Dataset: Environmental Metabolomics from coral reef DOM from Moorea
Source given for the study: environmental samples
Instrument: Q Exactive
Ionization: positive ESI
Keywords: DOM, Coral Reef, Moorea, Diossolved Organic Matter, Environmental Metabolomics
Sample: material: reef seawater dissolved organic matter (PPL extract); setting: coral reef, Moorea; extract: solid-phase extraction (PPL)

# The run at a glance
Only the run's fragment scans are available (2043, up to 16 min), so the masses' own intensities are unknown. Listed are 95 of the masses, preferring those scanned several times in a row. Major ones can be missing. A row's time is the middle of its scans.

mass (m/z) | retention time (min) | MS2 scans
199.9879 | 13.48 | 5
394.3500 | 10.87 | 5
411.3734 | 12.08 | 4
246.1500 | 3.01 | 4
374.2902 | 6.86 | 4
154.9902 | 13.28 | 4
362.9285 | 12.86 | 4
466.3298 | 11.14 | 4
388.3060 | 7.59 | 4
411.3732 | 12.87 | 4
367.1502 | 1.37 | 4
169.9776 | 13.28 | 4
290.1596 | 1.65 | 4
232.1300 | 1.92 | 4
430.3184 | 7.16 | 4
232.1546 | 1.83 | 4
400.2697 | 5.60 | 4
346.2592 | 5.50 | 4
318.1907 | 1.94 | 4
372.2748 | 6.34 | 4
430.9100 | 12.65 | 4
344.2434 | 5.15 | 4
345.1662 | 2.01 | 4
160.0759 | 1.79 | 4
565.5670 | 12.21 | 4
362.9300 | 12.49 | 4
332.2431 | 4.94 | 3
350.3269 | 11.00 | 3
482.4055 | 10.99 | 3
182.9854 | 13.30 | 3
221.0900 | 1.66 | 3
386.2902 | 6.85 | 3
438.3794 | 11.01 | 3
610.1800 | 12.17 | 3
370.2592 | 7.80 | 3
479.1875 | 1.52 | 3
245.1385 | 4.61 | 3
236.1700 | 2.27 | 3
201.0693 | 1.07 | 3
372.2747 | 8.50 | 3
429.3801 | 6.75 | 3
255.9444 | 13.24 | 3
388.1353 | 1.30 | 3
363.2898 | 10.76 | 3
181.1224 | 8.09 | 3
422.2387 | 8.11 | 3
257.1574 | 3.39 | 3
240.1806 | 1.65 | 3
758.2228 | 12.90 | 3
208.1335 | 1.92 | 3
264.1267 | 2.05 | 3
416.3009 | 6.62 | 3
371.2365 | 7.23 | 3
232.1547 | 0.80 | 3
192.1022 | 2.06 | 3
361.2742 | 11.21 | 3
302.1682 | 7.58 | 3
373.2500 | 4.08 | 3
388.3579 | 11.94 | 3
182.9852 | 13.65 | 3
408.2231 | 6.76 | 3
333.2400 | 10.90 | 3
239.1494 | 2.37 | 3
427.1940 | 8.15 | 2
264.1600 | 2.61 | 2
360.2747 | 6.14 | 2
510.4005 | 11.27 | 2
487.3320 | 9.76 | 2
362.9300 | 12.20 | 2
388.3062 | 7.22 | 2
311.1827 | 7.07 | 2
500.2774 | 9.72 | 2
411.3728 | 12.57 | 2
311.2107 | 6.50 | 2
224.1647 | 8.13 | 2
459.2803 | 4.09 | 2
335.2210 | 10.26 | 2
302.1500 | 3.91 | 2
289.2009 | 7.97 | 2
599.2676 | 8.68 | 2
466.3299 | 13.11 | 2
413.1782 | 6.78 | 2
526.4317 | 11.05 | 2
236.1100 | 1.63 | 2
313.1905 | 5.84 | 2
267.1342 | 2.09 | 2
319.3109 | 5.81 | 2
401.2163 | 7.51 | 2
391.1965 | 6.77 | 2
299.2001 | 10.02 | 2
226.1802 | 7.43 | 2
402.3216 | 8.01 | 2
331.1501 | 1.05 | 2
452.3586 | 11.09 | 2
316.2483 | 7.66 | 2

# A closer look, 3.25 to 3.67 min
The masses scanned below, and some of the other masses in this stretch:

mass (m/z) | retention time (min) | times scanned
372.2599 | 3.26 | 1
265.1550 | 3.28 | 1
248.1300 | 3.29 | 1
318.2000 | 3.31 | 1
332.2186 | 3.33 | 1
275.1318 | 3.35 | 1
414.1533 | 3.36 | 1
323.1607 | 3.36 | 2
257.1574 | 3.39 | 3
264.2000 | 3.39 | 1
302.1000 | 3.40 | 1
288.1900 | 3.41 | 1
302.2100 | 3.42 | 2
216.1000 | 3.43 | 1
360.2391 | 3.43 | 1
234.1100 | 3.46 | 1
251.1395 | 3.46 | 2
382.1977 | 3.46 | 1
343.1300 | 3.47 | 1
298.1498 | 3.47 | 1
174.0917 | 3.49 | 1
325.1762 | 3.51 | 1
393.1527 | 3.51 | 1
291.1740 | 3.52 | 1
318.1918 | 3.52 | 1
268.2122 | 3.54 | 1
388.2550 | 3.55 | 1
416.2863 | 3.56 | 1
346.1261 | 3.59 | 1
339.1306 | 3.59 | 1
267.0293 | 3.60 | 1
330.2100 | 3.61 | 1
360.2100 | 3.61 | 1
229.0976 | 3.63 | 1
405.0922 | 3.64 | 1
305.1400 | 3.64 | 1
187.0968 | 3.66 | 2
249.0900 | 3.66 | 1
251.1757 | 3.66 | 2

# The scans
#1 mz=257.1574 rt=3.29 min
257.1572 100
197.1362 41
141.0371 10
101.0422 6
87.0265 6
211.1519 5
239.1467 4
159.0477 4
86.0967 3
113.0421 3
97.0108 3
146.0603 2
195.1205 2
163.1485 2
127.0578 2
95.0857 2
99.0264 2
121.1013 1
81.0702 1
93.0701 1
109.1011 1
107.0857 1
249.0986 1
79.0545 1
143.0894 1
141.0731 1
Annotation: The ion is C14H25O2S+. Estimated probability 0.98.
Peak formulas, by exact mass:
  257.1572 = precursor
  239.1467 = C14H23OS+ loss of H2O
  211.1519 = C13H23S+ loss of CH2O2
  197.1362 = C12H21S+ loss of C2H4O2
  195.1205 = C12H19S+ loss of C2H6O2
  163.1485 = C12H19+ loss of C2H6O2S
  159.0477 = C7H11O2S+ loss of C7H14
  141.0371 = C7H9OS+
  127.0578 = C7H11S+
  113.0421 = C6H9S+
  101.0422 = C5H9S+
  99.0264 = C5H7S+
  97.0108 = C5H5S+
  95.0857 = C7H11+
  87.0265 = C4H7S+

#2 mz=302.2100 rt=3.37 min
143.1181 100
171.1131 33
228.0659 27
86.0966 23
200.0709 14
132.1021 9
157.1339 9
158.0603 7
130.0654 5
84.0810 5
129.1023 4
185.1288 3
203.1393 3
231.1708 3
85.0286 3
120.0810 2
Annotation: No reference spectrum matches. No formula scored well. Fragments with one fitting formula: 132.1021 C6H14NO2+, 130.0654 C9H8N+, 86.0966 C5H12N+.

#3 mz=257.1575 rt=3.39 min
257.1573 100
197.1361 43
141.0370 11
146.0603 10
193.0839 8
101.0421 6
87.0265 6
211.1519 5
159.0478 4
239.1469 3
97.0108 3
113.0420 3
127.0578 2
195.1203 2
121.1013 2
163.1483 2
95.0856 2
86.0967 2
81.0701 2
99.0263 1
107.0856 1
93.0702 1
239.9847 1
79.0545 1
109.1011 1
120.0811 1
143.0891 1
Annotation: The ion is C14H25O2S+. Estimated probability 0.98.
Peak formulas, by exact mass:
  257.1573 = precursor
  239.1469 = C14H23OS+ loss of H2O
  211.1519 = C13H23S+ loss of CH2O2
  197.1361 = C12H21S+ loss of C2H4O2
  195.1203 = C12H19S+ loss of C2H6O2
  163.1483 = C12H19+ loss of C2H6O2S
  159.0478 = C7H11O2S+ loss of C7H14
  141.0370 = C7H9OS+
  127.0578 = C7H11S+
  121.1013 = C9H13+
  113.0420 = C6H9S+
  101.0421 = C5H9S+
  97.0108 = C5H5S+
  87.0265 = C4H7S+

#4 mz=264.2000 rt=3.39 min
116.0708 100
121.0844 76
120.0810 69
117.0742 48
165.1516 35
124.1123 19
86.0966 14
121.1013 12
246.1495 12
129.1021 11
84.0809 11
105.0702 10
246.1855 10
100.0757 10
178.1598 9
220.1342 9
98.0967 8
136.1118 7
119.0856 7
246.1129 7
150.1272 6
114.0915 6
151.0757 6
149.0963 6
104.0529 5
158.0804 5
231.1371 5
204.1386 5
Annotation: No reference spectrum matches. No formula scored well. Fragments with one fitting formula: 86.0966 C5H12N+.

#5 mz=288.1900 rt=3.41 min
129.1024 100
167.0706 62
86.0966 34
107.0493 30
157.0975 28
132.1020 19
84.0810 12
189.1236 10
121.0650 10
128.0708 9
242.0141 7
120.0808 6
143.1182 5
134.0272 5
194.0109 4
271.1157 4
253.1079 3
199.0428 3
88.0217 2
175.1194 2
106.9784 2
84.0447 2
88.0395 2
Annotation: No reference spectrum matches. No formula scored well. Fragments with one fitting formula: 132.1020 C6H14NO2+, 129.1024 C6H13N2O+, 128.0708 C6H10NO2+, 86.0966 C5H12N+, 84.0810 C5H10N+.

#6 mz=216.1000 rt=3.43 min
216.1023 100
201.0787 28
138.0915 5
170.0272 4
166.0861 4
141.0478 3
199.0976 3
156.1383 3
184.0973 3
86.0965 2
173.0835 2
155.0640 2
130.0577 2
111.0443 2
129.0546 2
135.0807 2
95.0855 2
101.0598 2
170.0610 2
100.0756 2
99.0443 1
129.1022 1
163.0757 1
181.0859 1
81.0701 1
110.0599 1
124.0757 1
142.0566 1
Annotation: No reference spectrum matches. No formula scored well. Fragments with one fitting formula: 138.0915 C8H12NO+, 135.0807 C9H11O+, 111.0443 C6H7O2+, 101.0598 C5H9O2+, 95.0855 C7H11+, 86.0965 C5H12N+.

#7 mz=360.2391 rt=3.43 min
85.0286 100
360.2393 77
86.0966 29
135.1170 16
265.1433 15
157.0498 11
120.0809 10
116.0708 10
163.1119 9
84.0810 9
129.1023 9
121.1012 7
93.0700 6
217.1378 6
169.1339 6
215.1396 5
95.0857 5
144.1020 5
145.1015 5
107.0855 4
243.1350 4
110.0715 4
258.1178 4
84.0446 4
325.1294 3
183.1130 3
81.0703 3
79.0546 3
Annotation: Lipid: CAR 11:1;O2 (C18H33NO6, [M+H]+). The places of the oxygens and of any double bond are not determined.
Peak formulas, by exact mass:
  360.2393 = precursor
  265.1433 = C15H21O4+
  163.1119 = C11H15O+
  157.0498 = C7H9O4+
  145.1015 = C11H13+
  144.1020 = C7H14NO2+
  135.1170 = C10H15+
  121.1012 = C9H13+
  120.0809 = C8H10N+
  116.0708 = C5H10NO2+
  107.0855 = C8H11+
  95.0857 = C7H11+
  93.0700 = C7H9+
  86.0966 = C5H12N+
  85.0286 = C4H5O2+
  84.0810 = C5H10N+

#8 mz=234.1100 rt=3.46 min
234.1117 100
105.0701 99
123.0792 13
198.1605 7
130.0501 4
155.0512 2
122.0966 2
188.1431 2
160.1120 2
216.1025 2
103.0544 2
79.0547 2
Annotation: The ion is C13H16NO3+. Estimated probability 0.92.
Peak formulas, by exact mass:
  234.1117 = precursor
  105.0701 = C8H9+

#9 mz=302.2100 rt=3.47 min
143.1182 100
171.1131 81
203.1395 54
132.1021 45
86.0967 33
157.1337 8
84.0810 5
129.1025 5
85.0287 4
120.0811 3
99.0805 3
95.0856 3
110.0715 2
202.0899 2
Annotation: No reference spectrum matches. No formula scored well. Fragments with one fitting formula: 132.1021 C6H14NO2+, 86.0967 C5H12N+, 84.0810 C5H10N+.

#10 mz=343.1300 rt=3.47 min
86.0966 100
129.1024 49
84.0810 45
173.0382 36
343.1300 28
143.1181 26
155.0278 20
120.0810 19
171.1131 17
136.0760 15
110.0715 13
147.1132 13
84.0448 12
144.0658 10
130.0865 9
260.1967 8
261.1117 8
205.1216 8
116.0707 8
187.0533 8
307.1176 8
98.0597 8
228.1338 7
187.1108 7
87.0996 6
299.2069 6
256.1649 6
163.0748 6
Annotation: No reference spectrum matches. Formula candidates: C18H19N2O5+ 0.29. Fragments with one fitting formula: 171.1131 C8H15N2O2+, 147.1132 C6H15N2O2+, 144.0658 C6H10NO3+, 143.1181 C7H15N2O+, 136.0760 C8H10NO+, 130.0865 C6H12NO2+, 129.1024 C6H13N2O+, 120.0810 C8H10N+, 116.0707 C5H10NO2+, 110.0715 C5H8N3+, 86.0966 C5H12N+, 84.0810 C5H10N+, 84.0448 C4H6NO+.

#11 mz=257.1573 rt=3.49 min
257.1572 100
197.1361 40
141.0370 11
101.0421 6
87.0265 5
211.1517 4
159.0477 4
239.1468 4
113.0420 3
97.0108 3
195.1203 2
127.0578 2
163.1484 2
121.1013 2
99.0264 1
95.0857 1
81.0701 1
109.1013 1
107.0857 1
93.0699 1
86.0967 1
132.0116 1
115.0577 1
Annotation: The ion is C14H25O2S+. Estimated probability 0.98.
Peak formulas, by exact mass:
  257.1572 = precursor
  239.1468 = C14H23OS+ loss of H2O
  211.1517 = C13H23S+ loss of CH2O2
  197.1361 = C12H21S+ loss of C2H4O2
  195.1203 = C12H19S+ loss of C2H6O2
  163.1484 = C12H19+ loss of C2H6O2S
  159.0477 = C7H11O2S+ loss of C7H14
  141.0370 = C7H9OS+
  127.0578 = C7H11S+
  121.1013 = C9H13+
  113.0420 = C6H9S+
  101.0421 = C5H9S+
  97.0108 = C5H5S+
  87.0265 = C4H7S+

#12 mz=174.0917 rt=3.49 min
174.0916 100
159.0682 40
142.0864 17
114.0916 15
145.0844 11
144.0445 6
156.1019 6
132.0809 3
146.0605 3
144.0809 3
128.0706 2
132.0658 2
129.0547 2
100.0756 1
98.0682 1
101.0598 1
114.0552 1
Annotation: C11H12NO+; most likely C11H11NO as [M+H]+. No structure assigned.

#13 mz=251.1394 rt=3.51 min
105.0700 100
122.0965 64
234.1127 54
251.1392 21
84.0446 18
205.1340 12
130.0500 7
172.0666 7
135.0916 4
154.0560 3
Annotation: The ion is C13H19N2O3+. Estimated probability 1.00. Class: Carboxylic acids and derivatives.
Peak formulas, by exact mass:
  251.1392 = precursor
  234.1127 = C13H16NO3+ loss of NH3
  205.1340 = C12H17N2O+ loss of CH2O2
  135.0916 = C8H11N2+
  130.0500 = C5H8NO3+
  122.0965 = C8H12N+
  105.0700 = C8H9+
  84.0446 = C4H6NO+

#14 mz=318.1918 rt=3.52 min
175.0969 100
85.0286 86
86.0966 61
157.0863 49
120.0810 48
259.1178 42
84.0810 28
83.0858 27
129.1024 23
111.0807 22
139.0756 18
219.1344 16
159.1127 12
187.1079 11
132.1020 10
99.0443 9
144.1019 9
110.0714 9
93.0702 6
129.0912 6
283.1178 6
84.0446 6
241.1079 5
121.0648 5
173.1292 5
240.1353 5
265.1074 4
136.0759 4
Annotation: C15H28NO6+; most likely C15H27NO6 as [M+H]+. No structure assigned. This scan alone may not settle the call. Estimated probability 0.74.
Peak formulas, by exact mass:
  259.1178 = C12H19O6+ loss of C3H9N
  241.1079 = C12H17O5+
  175.0969 = C8H15O4+
  157.0863 = C8H13O3+
  144.1019 = C7H14NO2+
  139.0756 = C8H11O2+
  136.0759 = C8H10NO+
  132.1020 = C6H14NO2+
  129.0912 = C7H13O2+
  121.0648 = C8H9O+
  120.0810 = C8H10N+
  111.0807 = C7H11O+
  99.0443 = C5H7O2+
  93.0702 = C7H9+
  86.0966 = C5H12N+
  85.0286 = C4H5O2+
  84.0810 = C5H10N+
  84.0446 = C4H6NO+
  83.0858 = C6H11+

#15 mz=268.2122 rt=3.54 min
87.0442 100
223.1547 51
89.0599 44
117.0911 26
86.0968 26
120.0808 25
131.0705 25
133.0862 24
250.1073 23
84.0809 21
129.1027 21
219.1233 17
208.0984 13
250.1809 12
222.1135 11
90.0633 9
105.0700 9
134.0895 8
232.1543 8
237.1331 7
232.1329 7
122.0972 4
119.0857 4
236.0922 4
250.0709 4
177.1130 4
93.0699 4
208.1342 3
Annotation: The ion is C12H30NO5+. Estimated probability 0.91.
Peak formulas, by exact mass:
  223.1547 = C10H23O5+ loss of C2H7N
  133.0862 = C6H13O3+
  131.0705 = C6H11O3+
  119.0857 = C9H11+
  117.0911 = C6H13O2+
  105.0700 = C8H9+
  89.0599 = C4H9O2+
  87.0442 = C4H7O2+

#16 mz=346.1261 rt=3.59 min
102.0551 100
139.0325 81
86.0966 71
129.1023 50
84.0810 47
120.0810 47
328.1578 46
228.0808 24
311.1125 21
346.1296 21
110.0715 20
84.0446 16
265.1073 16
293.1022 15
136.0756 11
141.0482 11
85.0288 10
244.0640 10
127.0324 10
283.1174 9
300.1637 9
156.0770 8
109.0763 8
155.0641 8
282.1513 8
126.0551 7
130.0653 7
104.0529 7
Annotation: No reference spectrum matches. Formula candidates: C14H24N3O3S2+ 0.11. Fragments with one fitting formula: 156.0770 C6H10N3O2+, 136.0756 C8H10NO+, 130.0653 C9H8N+, 129.1023 C6H13N2O+, 126.0551 C6H8NO2+, 120.0810 C8H10N+, 110.0715 C5H8N3+, 109.0763 C6H9N2+, 102.0551 C4H8NO2+, 86.0966 C5H12N+, 85.0288 C4H5O2+, 84.0810 C5H10N+, 84.0446 C4H6NO+.

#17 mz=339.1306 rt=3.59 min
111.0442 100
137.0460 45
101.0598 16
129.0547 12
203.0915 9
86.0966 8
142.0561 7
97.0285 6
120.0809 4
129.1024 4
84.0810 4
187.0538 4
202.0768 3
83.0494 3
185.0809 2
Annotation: C14H19N4O6+; most likely C14H18N4O6 as [M+H]+. No structure assigned. Estimated probability 0.93.
Peak formulas, by exact mass:
  203.0915 = C9H15O5+
  137.0460 = C5H5N4O+
  129.0547 = C6H9O3+
  111.0442 = C6H7O2+
  101.0598 = C5H9O2+
  97.0285 = C5H5O2+
  86.0966 = C5H12N+

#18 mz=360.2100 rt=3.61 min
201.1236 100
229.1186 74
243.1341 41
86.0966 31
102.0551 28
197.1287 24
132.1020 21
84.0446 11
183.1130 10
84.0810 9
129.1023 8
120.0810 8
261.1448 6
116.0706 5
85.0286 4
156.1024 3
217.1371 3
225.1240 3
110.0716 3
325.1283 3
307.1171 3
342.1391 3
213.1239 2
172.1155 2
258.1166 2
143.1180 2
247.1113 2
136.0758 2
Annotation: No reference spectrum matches. No formula scored well. Fragments with one fitting formula: 132.1020 C6H14NO2+, 129.1023 C6H13N2O+, 120.0810 C8H10N+, 102.0551 C4H8NO2+, 86.0966 C5H12N+, 84.0810 C5H10N+, 84.0446 C4H6NO+.

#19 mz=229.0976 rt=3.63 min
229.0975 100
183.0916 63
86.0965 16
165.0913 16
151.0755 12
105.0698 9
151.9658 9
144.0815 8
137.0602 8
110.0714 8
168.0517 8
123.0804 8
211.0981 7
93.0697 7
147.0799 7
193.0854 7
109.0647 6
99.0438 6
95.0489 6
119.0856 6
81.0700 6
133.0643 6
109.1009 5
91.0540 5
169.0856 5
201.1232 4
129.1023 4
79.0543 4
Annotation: Tentative composition C13H13N2O2+. Estimated probability 0.64.
Peak formulas, by exact mass:
  229.0975 = precursor
  183.0916 = C12H11N2+ loss of CH2O2
  151.0755 = C9H11O2+ loss of C4H2N2
  147.0799 = C10H11O+ loss of C3H2N2O
  144.0815 = C10H10N+ loss of C3H3NO2
  137.0602 = C8H9O2+ loss of C5H4N2
  133.0643 = C9H9O+ loss of C4H4N2O
  119.0856 = C9H11+
  109.0647 = C7H9O+
  105.0698 = C8H9+
  99.0438 = C5H7O2+
  95.0489 = C6H7O+
  93.0697 = C7H9+
  91.0540 = C7H7+
  81.0700 = C6H9+
  79.0543 = C6H7+

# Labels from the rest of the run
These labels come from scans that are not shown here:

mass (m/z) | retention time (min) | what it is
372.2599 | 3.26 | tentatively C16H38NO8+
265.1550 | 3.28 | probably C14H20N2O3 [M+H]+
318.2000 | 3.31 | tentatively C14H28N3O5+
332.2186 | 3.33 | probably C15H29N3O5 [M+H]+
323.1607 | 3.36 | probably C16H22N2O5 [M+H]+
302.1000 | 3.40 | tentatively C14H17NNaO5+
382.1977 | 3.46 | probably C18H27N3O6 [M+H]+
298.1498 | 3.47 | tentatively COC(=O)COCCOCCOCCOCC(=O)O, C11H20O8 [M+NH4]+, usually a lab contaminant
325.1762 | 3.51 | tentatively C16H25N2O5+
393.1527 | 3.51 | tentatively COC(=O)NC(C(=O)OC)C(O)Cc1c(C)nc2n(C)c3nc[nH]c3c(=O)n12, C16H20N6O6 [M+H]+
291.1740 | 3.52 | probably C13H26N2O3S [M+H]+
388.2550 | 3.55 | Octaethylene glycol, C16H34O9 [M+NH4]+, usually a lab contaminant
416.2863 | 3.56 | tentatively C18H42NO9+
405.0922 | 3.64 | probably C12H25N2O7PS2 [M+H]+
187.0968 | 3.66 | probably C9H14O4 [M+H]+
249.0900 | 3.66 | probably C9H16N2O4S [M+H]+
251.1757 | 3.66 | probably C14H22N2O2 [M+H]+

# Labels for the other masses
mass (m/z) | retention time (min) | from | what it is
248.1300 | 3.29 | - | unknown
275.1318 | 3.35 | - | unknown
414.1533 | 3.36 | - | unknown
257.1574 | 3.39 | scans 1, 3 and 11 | C14H25O2S+
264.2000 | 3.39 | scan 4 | unknown
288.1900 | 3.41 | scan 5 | unknown
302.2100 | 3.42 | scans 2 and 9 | unknown
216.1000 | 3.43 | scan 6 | unknown
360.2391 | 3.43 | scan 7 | CAR 11:1;O2, C18H33NO6 [M+H]+
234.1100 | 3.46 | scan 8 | C13H16NO3+
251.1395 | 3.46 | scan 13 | C13H19N2O3+
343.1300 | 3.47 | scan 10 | unknown
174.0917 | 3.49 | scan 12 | probably C11H11NO [M+H]+
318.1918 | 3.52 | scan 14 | probably C15H27NO6 [M+H]+
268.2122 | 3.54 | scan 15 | C12H30NO5+
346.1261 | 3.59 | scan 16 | unknown
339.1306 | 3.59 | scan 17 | probably C14H18N4O6 [M+H]+
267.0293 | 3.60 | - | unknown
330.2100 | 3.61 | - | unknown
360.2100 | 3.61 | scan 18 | unknown
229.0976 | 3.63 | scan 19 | tentatively C13H13N2O2+
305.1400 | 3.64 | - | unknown